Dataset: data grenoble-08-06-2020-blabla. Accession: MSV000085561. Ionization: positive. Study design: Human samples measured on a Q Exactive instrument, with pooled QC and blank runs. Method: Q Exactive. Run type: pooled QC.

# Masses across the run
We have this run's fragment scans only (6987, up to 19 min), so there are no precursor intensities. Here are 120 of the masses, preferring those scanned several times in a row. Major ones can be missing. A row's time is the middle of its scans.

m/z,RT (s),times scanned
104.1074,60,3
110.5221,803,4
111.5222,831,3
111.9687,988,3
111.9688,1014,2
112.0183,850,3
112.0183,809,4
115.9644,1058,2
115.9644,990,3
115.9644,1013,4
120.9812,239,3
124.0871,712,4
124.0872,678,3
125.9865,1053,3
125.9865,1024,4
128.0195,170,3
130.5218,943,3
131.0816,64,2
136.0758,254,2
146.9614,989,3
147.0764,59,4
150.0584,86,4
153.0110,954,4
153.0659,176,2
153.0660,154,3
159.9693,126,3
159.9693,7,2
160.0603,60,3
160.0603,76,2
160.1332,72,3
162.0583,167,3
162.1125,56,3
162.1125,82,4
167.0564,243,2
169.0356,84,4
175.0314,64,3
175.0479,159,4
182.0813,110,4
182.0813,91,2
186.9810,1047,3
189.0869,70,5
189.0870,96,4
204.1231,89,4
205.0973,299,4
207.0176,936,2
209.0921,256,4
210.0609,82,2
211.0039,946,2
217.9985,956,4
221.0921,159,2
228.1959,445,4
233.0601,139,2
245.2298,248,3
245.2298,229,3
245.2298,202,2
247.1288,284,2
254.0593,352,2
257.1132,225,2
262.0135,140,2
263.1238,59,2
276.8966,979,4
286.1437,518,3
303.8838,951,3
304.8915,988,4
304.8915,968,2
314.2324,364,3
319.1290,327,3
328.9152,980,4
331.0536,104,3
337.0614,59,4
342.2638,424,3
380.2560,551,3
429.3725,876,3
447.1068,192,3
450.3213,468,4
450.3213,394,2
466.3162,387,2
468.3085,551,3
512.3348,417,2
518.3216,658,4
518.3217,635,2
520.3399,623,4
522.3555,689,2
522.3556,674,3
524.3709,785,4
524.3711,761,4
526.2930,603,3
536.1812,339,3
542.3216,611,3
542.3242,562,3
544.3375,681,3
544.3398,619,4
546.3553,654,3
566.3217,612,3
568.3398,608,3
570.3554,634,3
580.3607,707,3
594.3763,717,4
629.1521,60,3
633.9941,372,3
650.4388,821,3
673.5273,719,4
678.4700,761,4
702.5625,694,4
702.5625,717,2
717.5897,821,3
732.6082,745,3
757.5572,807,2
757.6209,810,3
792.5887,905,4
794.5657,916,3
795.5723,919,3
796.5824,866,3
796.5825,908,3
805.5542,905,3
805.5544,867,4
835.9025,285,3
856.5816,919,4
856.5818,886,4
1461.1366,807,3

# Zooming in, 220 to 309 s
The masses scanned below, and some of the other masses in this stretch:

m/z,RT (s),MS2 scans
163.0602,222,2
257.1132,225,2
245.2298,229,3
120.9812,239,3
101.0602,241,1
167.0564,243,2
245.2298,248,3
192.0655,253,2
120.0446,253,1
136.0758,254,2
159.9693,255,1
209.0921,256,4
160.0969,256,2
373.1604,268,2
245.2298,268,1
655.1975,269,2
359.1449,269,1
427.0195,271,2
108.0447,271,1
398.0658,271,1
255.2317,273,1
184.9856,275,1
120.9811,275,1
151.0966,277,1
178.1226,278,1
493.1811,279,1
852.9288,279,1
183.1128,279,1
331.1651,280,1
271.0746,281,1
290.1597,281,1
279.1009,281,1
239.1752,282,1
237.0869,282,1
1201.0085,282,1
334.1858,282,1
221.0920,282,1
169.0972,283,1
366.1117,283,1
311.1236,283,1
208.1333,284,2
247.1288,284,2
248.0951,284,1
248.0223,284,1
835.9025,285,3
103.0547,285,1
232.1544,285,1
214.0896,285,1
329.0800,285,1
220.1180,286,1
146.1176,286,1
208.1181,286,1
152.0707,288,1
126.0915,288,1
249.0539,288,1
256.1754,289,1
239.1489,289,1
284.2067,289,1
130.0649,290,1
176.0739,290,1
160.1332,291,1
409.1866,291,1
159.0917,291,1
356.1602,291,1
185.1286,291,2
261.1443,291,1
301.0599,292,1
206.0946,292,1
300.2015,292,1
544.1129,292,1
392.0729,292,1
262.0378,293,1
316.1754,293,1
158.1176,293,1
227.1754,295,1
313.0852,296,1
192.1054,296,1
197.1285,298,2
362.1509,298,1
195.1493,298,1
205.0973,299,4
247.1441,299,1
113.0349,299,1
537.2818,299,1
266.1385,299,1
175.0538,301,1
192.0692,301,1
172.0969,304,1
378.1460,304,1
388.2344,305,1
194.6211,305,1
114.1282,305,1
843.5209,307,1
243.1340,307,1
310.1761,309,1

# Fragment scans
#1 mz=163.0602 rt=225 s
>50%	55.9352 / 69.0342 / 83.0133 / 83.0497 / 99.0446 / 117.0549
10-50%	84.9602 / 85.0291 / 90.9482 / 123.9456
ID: Composition C6H11O5+; not identified further. Confidence 1.00.
Peak formulas, by exact mass:
  69.0342 = C4H5O+ loss of C2H6O4
  83.0133 = C4H3O2+
  83.0497 = C5H7O+ loss of CH4O4
  85.0291 = C4H5O2+ loss of C2H6O3
  99.0446 = C5H7O2+ loss of CH2O2 + H2O
  117.0549 = C5H9O3+ loss of CH2O2

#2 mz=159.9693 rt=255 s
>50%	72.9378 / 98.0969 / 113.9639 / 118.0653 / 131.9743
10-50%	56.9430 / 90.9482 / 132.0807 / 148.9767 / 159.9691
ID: Reads as inorganic or metal-containing ion. Confidence 0.80.

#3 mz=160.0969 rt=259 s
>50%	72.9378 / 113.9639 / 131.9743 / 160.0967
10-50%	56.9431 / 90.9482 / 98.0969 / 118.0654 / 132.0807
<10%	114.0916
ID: Best ion formula, uncertain: C7H14NO3+. Much of the strong signal is not assigned to this ion.

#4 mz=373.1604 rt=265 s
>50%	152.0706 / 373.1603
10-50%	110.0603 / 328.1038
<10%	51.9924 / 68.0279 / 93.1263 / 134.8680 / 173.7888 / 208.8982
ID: Mass differences fit C2H7N to 328.1038. Low-mass fragments fit 152.0706 C8H10NO2+, 110.0603 C6H8NO+. Tentative formulas, best first: C16H25N2O8+ 0.42. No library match.

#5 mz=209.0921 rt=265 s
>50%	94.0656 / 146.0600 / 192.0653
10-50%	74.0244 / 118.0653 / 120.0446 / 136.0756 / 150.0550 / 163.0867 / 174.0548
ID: Kynurenine, C10H12N2O3, [M+H]+, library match (level 2). SMILES Nc1ccccc1C(=O)CC(N)C(=O)O. Compound class: Organic oxygen compounds / Organooxygen compounds.
Peak formulas, by exact mass:
  74.0244 = C2H4NO2+ loss of C8H9NO
  94.0656 = C6H8N+ (piece *c1ccccc1N)
  118.0653 = C8H8N+ loss of C2H5NO3
  120.0446 = C7H6NO+ (piece *C(=O)c1ccccc1N)
  136.0756 = C8H10NO+ (piece *CC(=O)c1ccccc1N)
  146.0600 = C9H8NO+ loss of CH5NO2
  150.0550 = C8H8NO2+ loss of C2H5NO
  163.0867 = C9H11N2O+ loss of CH2O2
  174.0548 = C10H8NO2+ loss of H2O + NH3
  192.0653 = C10H10NO3+ loss of NH3

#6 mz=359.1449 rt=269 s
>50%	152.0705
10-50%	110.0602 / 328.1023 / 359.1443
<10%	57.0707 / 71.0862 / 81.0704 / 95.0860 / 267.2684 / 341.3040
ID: Best ion formula, uncertain: C15H23N2O8+. Confidence 0.60.
Structure candidates for C15H19NO8 [M+NH4]+, most likely first:
  8% COC(=O)C1OC(Oc2ccc(NC(C)=O)cc2)C(O)C(O)C1O (in silico)
  3% COC1C(C(=O)O)OC(Oc2ccc(NC(C)=O)cc2)C(O)C1O (in silico)
  89% none of these
Peak formulas, by exact mass:
  57.0707 = C4H9+
  71.0862 = C5H11+
  110.0602 = C6H8NO+
  152.0705 = C8H10NO2+
  359.1443 = C15H23N2O8+ precursor

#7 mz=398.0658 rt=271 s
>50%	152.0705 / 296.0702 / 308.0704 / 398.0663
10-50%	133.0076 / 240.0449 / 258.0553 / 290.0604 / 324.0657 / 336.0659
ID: Mass differences fit C2H2O3 to 324.0657. Formula: undetermined. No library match.

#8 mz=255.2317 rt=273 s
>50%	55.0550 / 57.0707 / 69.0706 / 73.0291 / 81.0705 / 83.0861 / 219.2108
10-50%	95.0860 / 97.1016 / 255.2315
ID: Composition C16H31O2+; not identified further. Confidence 1.00. Likely class: Fatty Acyls.
Peak formulas, by exact mass:
  55.0550 = C4H7+
  57.0707 = C4H9+ loss of C12H22O2
  69.0706 = C5H9+ loss of C11H22O2
  73.0291 = C3H5O2+ loss of C13H26
  81.0705 = C6H9+ loss of C10H22O2
  83.0861 = C6H11+ loss of C10H20O2
  95.0860 = C7H11+ loss of C9H20O2
  97.1016 = C7H13+ loss of C9H18O2
  219.2108 = C16H27+ loss of 2 H2O
  255.2315 = C16H31O2+ precursor

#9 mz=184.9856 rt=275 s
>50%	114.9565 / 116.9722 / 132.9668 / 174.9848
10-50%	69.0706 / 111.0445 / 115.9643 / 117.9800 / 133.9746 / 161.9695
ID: Reads as inorganic or metal-containing ion. Confidence 0.80.

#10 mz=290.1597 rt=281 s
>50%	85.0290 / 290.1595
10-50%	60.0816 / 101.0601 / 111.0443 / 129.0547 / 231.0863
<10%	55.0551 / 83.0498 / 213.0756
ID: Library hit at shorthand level: CAR 6:1;O2 | C13H23NO6 | [M+H]+. Only the carbons, unsaturation and extra oxygens of the chain are known. Class: acylcarnitine.
Peak formulas, by exact mass:
  55.0551 = C4H7+
  60.0816 = C3H10N+
  83.0498 = C5H7O+
  85.0290 = C4H5O2+
  101.0601 = C5H9O2+ loss of C8H15NO4
  111.0443 = C6H7O2+ loss of C7H17NO4
  129.0547 = C6H9O3+ loss of C7H15NO3
  213.0756 = C10H13O5+
  231.0863 = C10H15O6+ loss of C3H9N
  290.1595 = C13H24NO6+ precursor

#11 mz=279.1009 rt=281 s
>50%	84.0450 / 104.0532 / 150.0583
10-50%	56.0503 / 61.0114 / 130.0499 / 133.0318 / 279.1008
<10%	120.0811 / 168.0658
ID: Neutral formula C10H18N2O5S ([M+H]+); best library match gamma-Glutamylmethionine, SMILES CSCCC(NC(=O)CCC(N)C(=O)O)C(=O)O. Class: Carboxylic acids and derivatives.
Peak formulas, by exact mass:
  56.0503 = C3H6N+
  61.0114 = C2H5S+
  84.0450 = C4H6NO+ loss of C6H13NO4S
  104.0532 = C4H10NS+ loss of C6H9NO5
  130.0499 = C5H8NO3+ (piece *C(=O)CCC(N)C(=O)O)
  133.0318 = C5H9O2S+ (piece *C(CCSC)C(=O)O)
  150.0583 = C5H12NO2S+ (piece *NC(CCSC)C(=O)O)
  168.0658 = C8H10NO3+
  279.1008 = C10H19N2O5S+ precursor

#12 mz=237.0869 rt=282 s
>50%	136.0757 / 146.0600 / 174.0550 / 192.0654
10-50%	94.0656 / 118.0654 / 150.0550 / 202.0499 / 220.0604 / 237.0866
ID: [M+H]+, C11H12N2O4, NC(CC(=O)c1ccccc1NC=O)C(=O)O, Formylkynurenine [level 2]. Compound class: Organooxygen compounds.
Peak formulas, by exact mass:
  94.0656 = C6H8N+ loss of C5H5NO4
  118.0654 = C8H8N+ loss of C3H5NO4
  136.0757 = C8H10NO+ loss of C3H3NO3
  146.0600 = C9H8NO+ loss of C2H5NO3
  150.0550 = C8H8NO2+ (piece *C(=O)c1ccccc1NC=O)
  174.0550 = C10H8NO2+ loss of CH5NO2
  192.0654 = C10H10NO3+ loss of CH3NO
  202.0499 = C11H8NO3+ loss of H2O + NH3
  220.0604 = C11H10NO4+ loss of NH3
  237.0866 = C11H13N2O4+ precursor

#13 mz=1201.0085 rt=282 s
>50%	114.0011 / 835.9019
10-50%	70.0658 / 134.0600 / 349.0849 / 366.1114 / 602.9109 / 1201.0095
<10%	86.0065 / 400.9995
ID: Low-mass fragments fit 134.0600 C8H8NO+, 70.0658 C4H8N+. Formula: undetermined. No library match.

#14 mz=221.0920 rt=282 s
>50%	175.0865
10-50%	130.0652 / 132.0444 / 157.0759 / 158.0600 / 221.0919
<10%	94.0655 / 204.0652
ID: Likely formula C11H12N2O3 ([M+H]+, ion C11H13N2O3+). Confidence 0.97. Likely class: Indoles and derivatives.
Structure candidates for C11H12N2O3 [M+H]+, most likely first:
  38% Oxindolylalanine, NC(CC1C(=O)Nc2ccccc21)C(=O)O
  4% O=C(O)C1CC2c3ccccc3NOC2N1
  4% 2-(3-amino-2-oxo-3,4-dihydro-1H-quinolin-4-yl)acetic acid, NC1C(=O)Nc2ccccc2C1CC(=O)O
  3% O=C(O)C1CC2(O)c3ccccc3NC2N1
  51% none of these
Peak formulas, by exact mass:
  130.0652 = C9H8N+ loss of C2H5NO3
  132.0444 = C8H6NO+ loss of C3H7NO2
  157.0759 = C10H9N2+ loss of CH2O2 + H2O
  158.0600 = C10H8NO+ loss of CH5NO2
  175.0865 = C10H11N2O+ loss of CH2O2
  221.0919 = C11H13N2O3+ precursor

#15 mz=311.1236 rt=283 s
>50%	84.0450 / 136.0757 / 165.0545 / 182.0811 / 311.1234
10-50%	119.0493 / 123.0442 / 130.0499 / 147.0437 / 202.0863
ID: C14H18N2O6, seen as [M+H]+. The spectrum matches Glutamyltyrosine, NC(CCC(=O)NC(Cc1ccc(O)cc1)C(=O)O)C(=O)O (MSI level 2). Belongs to Carboxylic acids and derivatives.
Peak formulas, by exact mass:
  84.0450 = C4H6NO+
  119.0493 = C8H7O+ loss of C6H12N2O5
  123.0442 = C7H7O2+ loss of C7H12N2O4
  130.0499 = C5H8NO3+ (piece *C(=O)CCC(N)C(=O)O)
  136.0757 = C8H10NO+ tyrosine immonium
  147.0437 = C9H7O2+ loss of C5H12N2O4
  165.0545 = C9H9O3+ (piece *C(Cc1ccc(O)cc1)C(=O)O)
  182.0811 = C9H12NO3+ (piece *NC(Cc1ccc(O)cc1)C(=O)O)
  202.0863 = C12H12NO2+ loss of C2H7NO4
  311.1234 = C14H19N2O6+ precursor

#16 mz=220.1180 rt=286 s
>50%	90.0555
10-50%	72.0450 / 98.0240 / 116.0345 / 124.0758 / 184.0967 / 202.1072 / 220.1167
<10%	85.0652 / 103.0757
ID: pantothenic acid, C9H17NO5, [M+H]+, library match (level 2). SMILES OC(=O)CCNC(=O)C(O)C(C)(C)CO. Class: Organooxygen compounds.
Peak formulas, by exact mass:
  72.0450 = C3H6NO+ loss of C6H12O4
  85.0652 = C5H9O+ loss of C4H9NO4
  90.0555 = C3H8NO2+ loss of C6H10O3
  98.0240 = C4H4NO2+
  103.0757 = C5H11O2+ (piece *C(O)C(C)(C)CO)
  116.0345 = C4H6NO3+ (piece *C(=O)NCCC(=O)O)
  124.0758 = C7H10NO+
  184.0967 = C9H14NO3+ loss of 2 H2O
  202.1072 = C9H16NO4+ loss of H2O
  220.1167 = C9H18NO5+ precursor

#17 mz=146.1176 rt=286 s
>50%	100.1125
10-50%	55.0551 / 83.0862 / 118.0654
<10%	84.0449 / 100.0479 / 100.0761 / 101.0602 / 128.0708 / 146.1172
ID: Composition C7H16NO2+; not identified further. Confidence 1.00. Likely class: Carboxylic acids and derivatives.
Peak formulas, by exact mass:
  55.0551 = C4H7+ loss of C3H9NO2
  83.0862 = C6H11+ loss of CH5NO2
  100.0761 = C5H10NO+ loss of C2H6O
  100.1125 = C6H14N+ loss of CH2O2
  146.1172 = C7H16NO2+ precursor

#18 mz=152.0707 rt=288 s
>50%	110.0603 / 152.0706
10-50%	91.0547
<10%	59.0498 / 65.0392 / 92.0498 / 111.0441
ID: Level 2: Acetaminophen | C8H9NO2 | [M+H]+ | CC(=O)Nc1ccc(O)cc1 The spectrum does not separate it from 3-Acetamidophenol (CC(=O)Nc1cccc(O)c1). Compound class: Phenols.
Peak formulas, by exact mass:
  65.0392 = C5H5+ loss of C3H5NO2
  92.0498 = C6H6N+ loss of C2H4O2
  110.0603 = C6H8NO+ loss of C2H2O
  111.0441 = C6H7O2+ loss of C2H3N
  152.0706 = C8H10NO2+ precursor

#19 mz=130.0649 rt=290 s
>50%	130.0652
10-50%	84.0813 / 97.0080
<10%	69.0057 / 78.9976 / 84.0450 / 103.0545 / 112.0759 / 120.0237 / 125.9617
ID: Composition C9H8N+; not identified further.

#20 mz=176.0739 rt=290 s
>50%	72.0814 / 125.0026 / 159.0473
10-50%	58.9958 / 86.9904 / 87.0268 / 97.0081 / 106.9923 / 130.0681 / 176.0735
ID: Likely formula C7H13NO2S ([M+H]+, ion C7H14NO2S+). Confidence 0.98. Likely class: Carboxylic acids and derivatives.
Structure candidates for C7H13NO2S [M+H]+, most likely first:
  42% 2-propyl-1,3-thiazolidine-4-carboxylic acid, CCCC1NC(C(=O)O)CS1
  15% 2-propan-2-yl-1,3-thiazolidine-4-carboxylic acid, CC(C)C1NC(C(=O)O)CS1
  43% none of these
Peak formulas, by exact mass:
  58.9958 = C2H3S+ loss of C5H11NO2
  72.0814 = C4H10N+ loss of C3H4O2S
  86.9904 = C3H3OS+ loss of C4H11NO
  87.0268 = C4H7S+ loss of C3H7NO2
  130.0681 = C6H12NS+ loss of CH2O2
  159.0473 = C7H11O2S+ loss of NH3
  176.0735 = C7H14NO2S+ precursor

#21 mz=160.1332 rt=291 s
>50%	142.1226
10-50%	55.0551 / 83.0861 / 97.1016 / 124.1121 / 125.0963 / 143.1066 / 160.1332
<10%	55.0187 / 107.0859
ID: Putatively Pregabalin (C8H17NO2, [M+H]+): CC(C)CC(CN)CC(=O)O. (Carboxylic acids and derivatives).
Peak formulas, by exact mass:
  55.0187 = C3H3O+
  55.0551 = C4H7+ loss of C4H11NO2
  83.0861 = C6H11+ loss of C2H7NO2
  97.1016 = C7H13+ loss of CH5NO2
  107.0859 = C8H11+ loss of 2 H2O + NH3
  124.1121 = C8H14N+ loss of 2 H2O
  125.0963 = C8H13O+ loss of H2O + NH3
  142.1226 = C8H16NO+ loss of H2O
  143.1066 = C8H15O2+ loss of NH3
  160.1332 = C8H18NO2+ precursor

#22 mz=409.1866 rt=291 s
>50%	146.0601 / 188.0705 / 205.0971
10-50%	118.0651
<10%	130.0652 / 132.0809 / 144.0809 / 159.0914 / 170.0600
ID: Composition C22H25N4O4+; not identified further. Confidence 0.99. Likely class: Indoles and derivatives.
Peak formulas, by exact mass:
  118.0651 = C8H8N+
  132.0809 = C9H10N+
  144.0809 = C10H10N+
  146.0601 = C9H8NO+
  159.0914 = C10H11N2+
  170.0600 = C11H8NO+
  188.0705 = C11H10NO2+
  205.0971 = C11H13N2O2+

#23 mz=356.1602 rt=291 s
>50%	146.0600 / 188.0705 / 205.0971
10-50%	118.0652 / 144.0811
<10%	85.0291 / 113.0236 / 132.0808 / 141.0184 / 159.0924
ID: Best ion formula, uncertain: C19H22N3O4+. Confidence 0.77.
Structure candidates for C19H21N3O4 [M+H]+, most likely first:
  20% Cc1noc(C)c1CCC(=O)NC(Cc1c[nH]c2ccccc12)C(=O)O
  4% Cc1ncc(CO)c(CNC(Cc2c[nH]c3ccccc23)C(=O)O)c1O
  76% none of these
Peak formulas, by exact mass:
  85.0291 = C4H5O2+
  118.0652 = C8H8N+
  132.0808 = C9H10N+
  141.0184 = C6H5O4+
  144.0811 = C10H10N+
  146.0600 = C9H8NO+
  159.0924 = C10H11N2+ loss of C9H11NO4
  188.0705 = C11H10NO2+ loss of C8H12N2O2
  205.0971 = C11H13N2O2+ loss of C8H9NO2

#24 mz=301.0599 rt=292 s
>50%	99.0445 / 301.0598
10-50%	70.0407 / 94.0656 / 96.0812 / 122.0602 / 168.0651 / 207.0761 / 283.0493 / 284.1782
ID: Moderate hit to Tazobactam, CC1(Cn2ccnn2)C(C(=O)O)N2C(=O)CC2S1(=O)=O; C10H12N4O5S as [M+H]+. The formula is firmer than the structure. Class: Carboxylic acids and derivatives.
Peak formulas, by exact mass:
  94.0656 = C6H8N+
  96.0812 = C6H10N+
  99.0445 = C5H7O2+
  122.0602 = C7H8NO+ loss of C3H5N3O4S
  301.0598 = C10H13N4O5S+ precursor

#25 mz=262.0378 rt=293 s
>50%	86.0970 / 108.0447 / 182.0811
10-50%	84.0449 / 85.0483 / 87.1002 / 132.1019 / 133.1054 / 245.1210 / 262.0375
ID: Likely formula C9H11NO6S ([M+H]+, ion C9H12NO6S+). Confidence 0.99. Likely class: Organic sulfuric acids and derivatives.
Structure candidates for C9H11NO6S [M+H]+, most likely first:
  47% (4-acetamido-2-methoxyphenyl) hydrogen sulfate, COc1cc(NC(C)=O)ccc1OS(=O)(=O)O
  6% COc1ccc(NC(C)=O)cc1OS(=O)(=O)O (in silico)
  47% none of these
Peak formulas, by exact mass:
  84.0449 = C4H6NO+ loss of C5H6O5S
  108.0447 = C6H6NO+ loss of C3H6O5S
  182.0811 = C9H12NO3+ loss of SO3
  262.0375 = C9H12NO6S+ precursor

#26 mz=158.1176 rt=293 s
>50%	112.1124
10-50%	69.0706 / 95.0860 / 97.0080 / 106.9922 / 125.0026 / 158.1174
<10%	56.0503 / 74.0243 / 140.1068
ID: Composition C8H16NO2+; not identified further. Confidence 0.99. Likely class: Carboxylic acids and derivatives.
Structure candidates for C8H15NO2 [M+H]+, most likely first:
  28% 2-aminooct-5-enoic acid, CCC=CCCC(N)C(=O)O
  4% 5-propylpyrrolidine-2-carboxylic acid, CCCC1CCC(C(=O)O)N1
  68% none of these
Peak formulas, by exact mass:
  56.0503 = C3H6N+ loss of C5H10O2
  69.0706 = C5H9+ loss of C3H7NO2
  74.0243 = C2H4NO2+ loss of C6H12
  95.0860 = C7H11+ loss of CH5NO2
  112.1124 = C7H14N+ loss of CH2O2
  140.1068 = C8H14NO+ loss of H2O
  158.1174 = C8H16NO2+ precursor

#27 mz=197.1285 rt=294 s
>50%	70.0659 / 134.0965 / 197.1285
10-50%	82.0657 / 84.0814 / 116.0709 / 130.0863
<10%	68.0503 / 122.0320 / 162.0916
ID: Composition C10H17N2O2+; not identified further. Confidence 1.00. Likely class: Carboxylic acids and derivatives.
Peak formulas, by exact mass:
  70.0659 = C4H8N+ loss of C6H9NO2
  82.0657 = C5H8N+ loss of C5H9NO2
  84.0814 = C5H10N+ loss of C5H7NO2
  116.0709 = C5H10NO2+ loss of C5H7N
  130.0863 = C6H12NO2+ loss of C4H5N
  134.0965 = C9H12N+ loss of CH5NO2
  162.0916 = C10H12NO+ loss of H2O + NH3
  197.1285 = C10H17N2O2+ precursor

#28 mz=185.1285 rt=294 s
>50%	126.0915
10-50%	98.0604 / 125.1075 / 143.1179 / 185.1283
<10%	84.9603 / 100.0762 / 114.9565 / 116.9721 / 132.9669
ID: Composition C9H17N2O2+; not identified further. Confidence 0.90.
Peak formulas, by exact mass:
  98.0604 = C5H8NO+ loss of C4H9NO
  100.0762 = C5H10NO+ loss of C4H7NO
  125.1075 = C7H13N2+ loss of C2H4O2
  126.0915 = C7H12NO+ loss of C2H5NO
  143.1179 = C7H15N2O+ loss of C2H2O
  185.1283 = C9H17N2O2+ precursor

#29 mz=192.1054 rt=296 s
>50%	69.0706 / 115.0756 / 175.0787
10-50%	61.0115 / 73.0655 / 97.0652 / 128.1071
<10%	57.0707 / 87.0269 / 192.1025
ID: Composition C8H18NO2S+; not identified further. Confidence 0.99.
Structure candidates for C8H17NO2S [M+H]+, most likely first:
  16% 6-(2-aminoethylsulfanyl)hexanoic acid, NCCSCCCCCC(=O)O
  5% O=C(O)CCCCCNCCS (in silico)
  79% none of these
Peak formulas, by exact mass:
  61.0115 = C2H5S+ loss of C6H13NO2
  69.0706 = C5H9+ loss of C3H9NO2S
  73.0655 = C4H9O+ loss of C4H9NOS
  87.0269 = C4H7S+ loss of C4H11NO2
  97.0652 = C6H9O+
  115.0756 = C6H11O2+ loss of C2H7NS
  128.1071 = C7H14NO+ loss of CH4OS
  175.0787 = C8H15O2S+ loss of NH3

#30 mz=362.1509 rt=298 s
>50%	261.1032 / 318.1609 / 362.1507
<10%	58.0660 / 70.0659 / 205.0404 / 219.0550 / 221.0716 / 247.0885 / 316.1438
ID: Neutral formula C18H20FN3O4 ([M+H]+); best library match Levofloxacin, SMILES CC1COc2c(N3CCN(C)CC3)c(F)cc3c(=O)c(C(=O)O)cn1c23. Compound class: Organoheterocyclic compounds > Quinolines and derivatives.
Peak formulas, by exact mass:
  58.0660 = C3H8N+
  70.0659 = C4H8N+
  247.0885 = C13H12FN2O2+ loss of C5H9NO2
  261.1032 = C17H13N2O+
  362.1507 = C18H21FN3O4+ precursor

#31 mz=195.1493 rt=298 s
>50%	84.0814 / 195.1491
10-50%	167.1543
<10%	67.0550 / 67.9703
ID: Composition C11H19N2O+; not identified further. Confidence 0.99.
Peak formulas, by exact mass:
  67.0550 = C5H7+ loss of C6H12N2O
  84.0814 = C5H10N+ loss of C6H9NO
  167.1543 = C10H19N2+ loss of CO
  195.1491 = C11H19N2O+ precursor

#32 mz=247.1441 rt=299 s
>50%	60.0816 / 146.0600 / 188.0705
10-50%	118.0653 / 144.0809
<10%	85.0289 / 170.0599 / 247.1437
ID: Composition C14H19N2O2+; not identified further. Confidence 1.00. Likely class: Carboxylic acids and derivatives.
Peak formulas, by exact mass:
  60.0816 = C3H10N+ loss of C11H9NO2
  118.0653 = C8H8N+ loss of C6H11NO2
  144.0809 = C10H10N+ loss of C4H9NO2
  146.0600 = C9H8NO+ loss of C5H11NO
  188.0705 = C11H10NO2+ loss of C3H9N
  247.1437 = C14H19N2O2+ precursor

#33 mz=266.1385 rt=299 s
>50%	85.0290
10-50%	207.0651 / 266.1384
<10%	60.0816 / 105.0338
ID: Level 2: Benzoyl-carnitine | C14H20NO4 | [M]+ | C[N+](C)(C)CC(CC(=O)O)OC(=O)c1ccccc1. (Benzene and substituted derivatives).
Peak formulas, by exact mass:
  60.0816 = C3H10N+ protonated trimethylamine
  85.0290 = C4H5O2+ acylcarnitine marker
  105.0338 = C7H5O+ benzoyl
  207.0651 = C11H11O4+ (piece *CC(CC(=O)O)OC(=O)c1ccccc1)
  266.1384 = C14H20NO4+ precursor

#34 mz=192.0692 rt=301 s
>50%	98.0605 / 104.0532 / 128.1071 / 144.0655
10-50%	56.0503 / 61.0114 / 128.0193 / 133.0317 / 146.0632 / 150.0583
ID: [M+H]+ of C7H13NO3S, probably N-acetyl-dl-methionine, CSCCC(NC(C)=O)C(=O)O. Confidence 0.88. Likely class: Carboxylic acids and derivatives.
Structure candidates for C7H13NO3S [M+H]+, most likely first:
  88% N-acetyl-dl-methionine, CSCCC(NC(C)=O)C(=O)O
  12% none of these
Peak formulas, by exact mass:
  56.0503 = C3H6N+ loss of C4H8O3S
  61.0114 = C2H5S+ loss of C5H9NO3
  98.0605 = C5H8NO+ loss of C2H6O2S
  104.0532 = C4H10NS+ loss of C3H4O3
  128.1071 = C7H14NO+ loss of O2S
  133.0317 = C5H9O2S+ (piece *C(CCSC)C(=O)O)
  144.0655 = C6H10NO3+ loss of CH4S
  146.0632 = C6H12NOS+ loss of CH2O2
  150.0583 = C5H12NO2S+ loss of C2H2O

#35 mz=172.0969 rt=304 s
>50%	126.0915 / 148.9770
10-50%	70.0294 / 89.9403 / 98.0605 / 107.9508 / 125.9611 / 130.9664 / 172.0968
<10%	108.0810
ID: Composition C8H14NO3+; not identified further. Confidence 0.99.
Peak formulas, by exact mass:
  70.0294 = C3H4NO+ loss of C5H10O2
  98.0605 = C5H8NO+ loss of C3H6O2
  108.0810 = C7H10N+ loss of CH2O2 + H2O
  126.0915 = C7H12NO+ loss of CH2O2
  172.0968 = C8H14NO3+ precursor

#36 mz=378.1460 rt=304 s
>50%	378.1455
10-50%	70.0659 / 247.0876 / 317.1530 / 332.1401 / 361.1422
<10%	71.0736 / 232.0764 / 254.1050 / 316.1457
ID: [M+H]+ of C18H20FN3O5, probably Levofloxacin N-oxide, CC1COc2c(N3CC[N+](C)([O-])CC3)c(F)cc3c(=O)c(C(=O)O)cn1c23. Confidence 0.83. Likely class: Quinolines and derivatives.
Structure candidates for C18H20FN3O5 [M+H]+, most likely first:
  83% Levofloxacin N-oxide, CC1COc2c(N3CC[N+](C)([O-])CC3)c(F)cc3c(=O)c(C(=O)O)cn1c23
  5% CC1COc2c(N3CCN(C)CC3)c(F)cc3c2[N+]1([O-])C=C(C(=O)O)C3=O
  12% none of these
Peak formulas, by exact mass:
  70.0659 = C4H8N+
  232.0764 = C16H10NO+
  254.1050 = C15H14N2O2+•
  316.1457 = C17H19FN3O2+ loss of CH2O3
  378.1455 = C18H21FN3O5+ precursor

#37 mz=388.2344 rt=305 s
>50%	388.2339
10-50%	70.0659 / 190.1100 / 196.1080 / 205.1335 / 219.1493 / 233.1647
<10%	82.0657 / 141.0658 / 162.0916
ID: Best structure, with high confidence: urapidil, COc1ccccc1N1CCN(CCCNc2cc(=O)n(C)c(=O)n2C)CC1 (C20H29N5O3, [M+H]+). Confidence 1.00. Likely class: Diazinanes.
Structure candidates for C20H29N5O3 [M+H]+, most likely first:
  100% urapidil, COc1ccccc1N1CCN(CCCNc2cc(=O)n(C)c(=O)n2C)CC1
  0% none of these
Peak formulas, by exact mass:
  70.0659 = C4H8N+
  82.0657 = C5H8N+
  141.0658 = C6H9N2O2+ (piece *c1cc(=O)n(C)c(=O)n1C)
  162.0916 = C10H12NO+
  190.1100 = C9H12N5+ loss of C11H18O3
  196.1080 = C9H14N3O2+ (piece *CCCNc1cc(=O)n(C)c(=O)n1C)
  205.1335 = C12H17N2O+ (piece *CN1CCN(c2ccccc2OC)CC1)
  219.1493 = C13H19N2O+ (piece *CCN1CCN(c2ccccc2OC)CC1)
  388.2339 = C20H30N5O3+ precursor

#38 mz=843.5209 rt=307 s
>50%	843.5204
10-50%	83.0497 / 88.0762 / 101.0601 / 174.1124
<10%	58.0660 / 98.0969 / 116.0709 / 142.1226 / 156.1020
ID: C43H74N2O14, seen as [M+H]+. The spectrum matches Spiramycin, COC1C(O)CC(=O)OC(C)CC=CC=CC(OC2CCC(N(C)C)C(C)O2)C(C)CC(CC=O)C1OC1OC(C)C(OC2CC(C)(O)C(O)C(C)O2)C(N(C)C)C1O (MSI level 2). Belongs to Organic oxygen compounds / Organooxygen compounds.
Peak formulas, by exact mass:
  83.0497 = C5H7O+
  88.0762 = C4H10NO+
  98.0969 = C6H12N+
  101.0601 = C5H9O2+
  116.0709 = C5H10NO2+
  142.1226 = C8H16NO+ (piece *C1CCC(N(C)C)C(C)O1)
  156.1020 = C8H14NO2+
  174.1124 = C8H16NO3+
  843.5204 = C43H75N2O14+ precursor

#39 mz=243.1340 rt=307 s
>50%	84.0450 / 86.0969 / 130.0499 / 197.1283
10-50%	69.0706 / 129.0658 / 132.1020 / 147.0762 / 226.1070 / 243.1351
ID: Composition C11H19N2O4+; not identified further. Confidence 1.00. Likely class: Carboxylic acids and derivatives.
Peak formulas, by exact mass:
  69.0706 = C5H9+ loss of C6H10N2O4
  84.0450 = C4H6NO+ loss of C7H13NO3
  86.0969 = C5H12N+ loss of C6H7NO4
  129.0658 = C5H9N2O2+ loss of C6H10O2
  130.0499 = C5H8NO3+ loss of C6H11NO
  132.1020 = C6H14NO2+ loss of C5H5NO2
  147.0762 = C5H11N2O3+ loss of C6H8O
  197.1283 = C10H17N2O2+ loss of CH2O2
  243.1351 = C11H19N2O4+ precursor

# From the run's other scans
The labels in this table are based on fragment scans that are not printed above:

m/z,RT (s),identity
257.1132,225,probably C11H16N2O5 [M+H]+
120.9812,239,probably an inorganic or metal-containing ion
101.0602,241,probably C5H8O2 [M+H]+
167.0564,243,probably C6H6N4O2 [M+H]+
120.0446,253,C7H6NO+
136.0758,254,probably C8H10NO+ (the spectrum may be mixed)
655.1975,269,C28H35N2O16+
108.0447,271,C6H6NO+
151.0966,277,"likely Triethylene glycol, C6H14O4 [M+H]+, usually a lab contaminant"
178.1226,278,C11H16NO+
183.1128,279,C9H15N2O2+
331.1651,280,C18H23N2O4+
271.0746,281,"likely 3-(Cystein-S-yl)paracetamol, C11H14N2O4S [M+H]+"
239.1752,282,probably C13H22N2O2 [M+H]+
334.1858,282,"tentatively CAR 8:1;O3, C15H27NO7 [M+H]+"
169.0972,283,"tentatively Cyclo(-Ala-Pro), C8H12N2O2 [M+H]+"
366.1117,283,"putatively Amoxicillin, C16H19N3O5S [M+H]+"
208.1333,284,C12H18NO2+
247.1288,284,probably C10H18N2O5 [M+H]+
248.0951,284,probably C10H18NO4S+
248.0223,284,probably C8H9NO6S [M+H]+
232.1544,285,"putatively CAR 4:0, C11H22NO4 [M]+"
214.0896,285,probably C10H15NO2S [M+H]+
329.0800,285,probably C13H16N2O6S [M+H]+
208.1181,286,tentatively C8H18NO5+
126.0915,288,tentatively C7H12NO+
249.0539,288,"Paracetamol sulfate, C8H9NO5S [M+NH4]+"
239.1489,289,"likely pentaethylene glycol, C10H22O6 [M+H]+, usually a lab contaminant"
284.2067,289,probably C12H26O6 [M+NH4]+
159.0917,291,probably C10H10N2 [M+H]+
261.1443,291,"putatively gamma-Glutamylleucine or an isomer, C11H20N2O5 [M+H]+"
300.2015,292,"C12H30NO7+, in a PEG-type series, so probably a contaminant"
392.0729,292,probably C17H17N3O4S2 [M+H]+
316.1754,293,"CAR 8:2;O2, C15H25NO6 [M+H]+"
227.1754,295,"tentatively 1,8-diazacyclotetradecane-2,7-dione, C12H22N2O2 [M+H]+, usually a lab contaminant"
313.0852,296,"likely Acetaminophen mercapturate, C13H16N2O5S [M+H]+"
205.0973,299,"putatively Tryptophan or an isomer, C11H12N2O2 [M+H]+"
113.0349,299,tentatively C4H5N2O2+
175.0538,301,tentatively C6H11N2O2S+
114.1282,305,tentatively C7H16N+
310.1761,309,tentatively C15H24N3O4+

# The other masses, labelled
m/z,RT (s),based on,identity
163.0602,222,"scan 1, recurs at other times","C6H11O5+ (perhaps background, or a peak's tail)"
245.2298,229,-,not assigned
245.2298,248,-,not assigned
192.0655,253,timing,probably [M+H-NH3]+ of the molecule that gives 209.0921 (putatively Kynurenine)
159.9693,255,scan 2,probably an inorganic or metal-containing ion
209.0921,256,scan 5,"putatively Kynurenine, C10H12N2O3 [M+H]+"
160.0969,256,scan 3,tentatively C7H14NO3+ (the spectrum may be mixed)
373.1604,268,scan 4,not assigned
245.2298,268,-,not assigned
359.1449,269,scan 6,tentatively C15H23N2O8+
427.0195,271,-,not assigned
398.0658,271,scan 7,not assigned
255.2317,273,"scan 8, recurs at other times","C16H31O2+ (perhaps background, or a peak's tail)"
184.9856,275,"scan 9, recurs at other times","probably an inorganic or metal-containing ion (perhaps background, or a peak's tail)"
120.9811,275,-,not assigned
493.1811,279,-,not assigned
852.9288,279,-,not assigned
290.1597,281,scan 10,"putatively CAR 6:1;O2, C13H23NO6 [M+H]+"
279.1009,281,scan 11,"putatively gamma-Glutamylmethionine, C10H18N2O5S [M+H]+"
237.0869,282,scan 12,"putatively Formylkynurenine, C11H12N2O4 [M+H]+"
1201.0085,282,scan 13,not assigned
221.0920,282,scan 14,probably C11H12N2O3 [M+H]+
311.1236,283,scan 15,"putatively Glutamyltyrosine, C14H18N2O6 [M+H]+"
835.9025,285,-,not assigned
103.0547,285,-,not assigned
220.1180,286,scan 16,"putatively pantothenic acid, C9H17NO5 [M+H]+"
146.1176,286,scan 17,C7H16NO2+
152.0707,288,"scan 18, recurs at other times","putatively Acetaminophen or an isomer, C8H9NO2 [M+H]+ (perhaps background, or a peak's tail)"
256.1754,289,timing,"probably [M+NH4]+ of the molecule that gives 239.1489 (likely pentaethylene glycol), usually a lab contaminant"
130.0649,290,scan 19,probably C9H8N+
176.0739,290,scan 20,probably C7H13NO2S [M+H]+
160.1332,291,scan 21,"putatively Pregabalin, C8H17NO2 [M+H]+"
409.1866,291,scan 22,C22H25N4O4+
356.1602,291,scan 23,tentatively C19H22N3O4+
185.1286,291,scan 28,C9H17N2O2+
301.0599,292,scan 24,"tentatively Tazobactam or an isomer, C10H12N4O5S [M+H]+"
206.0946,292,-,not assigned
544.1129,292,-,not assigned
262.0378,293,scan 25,probably C9H11NO6S [M+H]+
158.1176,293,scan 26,C8H16NO2+
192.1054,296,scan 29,C8H18NO2S+
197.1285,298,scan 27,C10H17N2O2+
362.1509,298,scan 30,"putatively Levofloxacin, C18H20FN3O4 [M+H]+"
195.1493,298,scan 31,C11H19N2O+
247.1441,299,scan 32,C14H19N2O2+
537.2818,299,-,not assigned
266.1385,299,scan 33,"putatively Benzoyl-carnitine, C14H20NO4 [M]+"
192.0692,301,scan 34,"likely N-acetyl-dl-methionine, C7H13NO3S [M+H]+"
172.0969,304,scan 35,C8H14NO3+
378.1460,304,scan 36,"likely Levofloxacin N-oxide, C18H20FN3O5 [M+H]+"
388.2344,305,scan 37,"urapidil, C20H29N5O3 [M+H]+"
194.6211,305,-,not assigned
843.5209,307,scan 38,"putatively Spiramycin, C43H74N2O14 [M+H]+"
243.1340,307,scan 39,C11H19N2O4+

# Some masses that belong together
- At 256 s, 2 masses probably come from one molecule, putatively Kynurenine (C10H12N2O3): 209.0921 [M+H]+ and 192.0655 [M+H-NH3]+.
- At 289 s, 2 masses probably come from one molecule, likely pentaethylene glycol (C10H22O6), usually a lab contaminant: 239.1489 [M+H]+ and 256.1754 [M+NH4]+.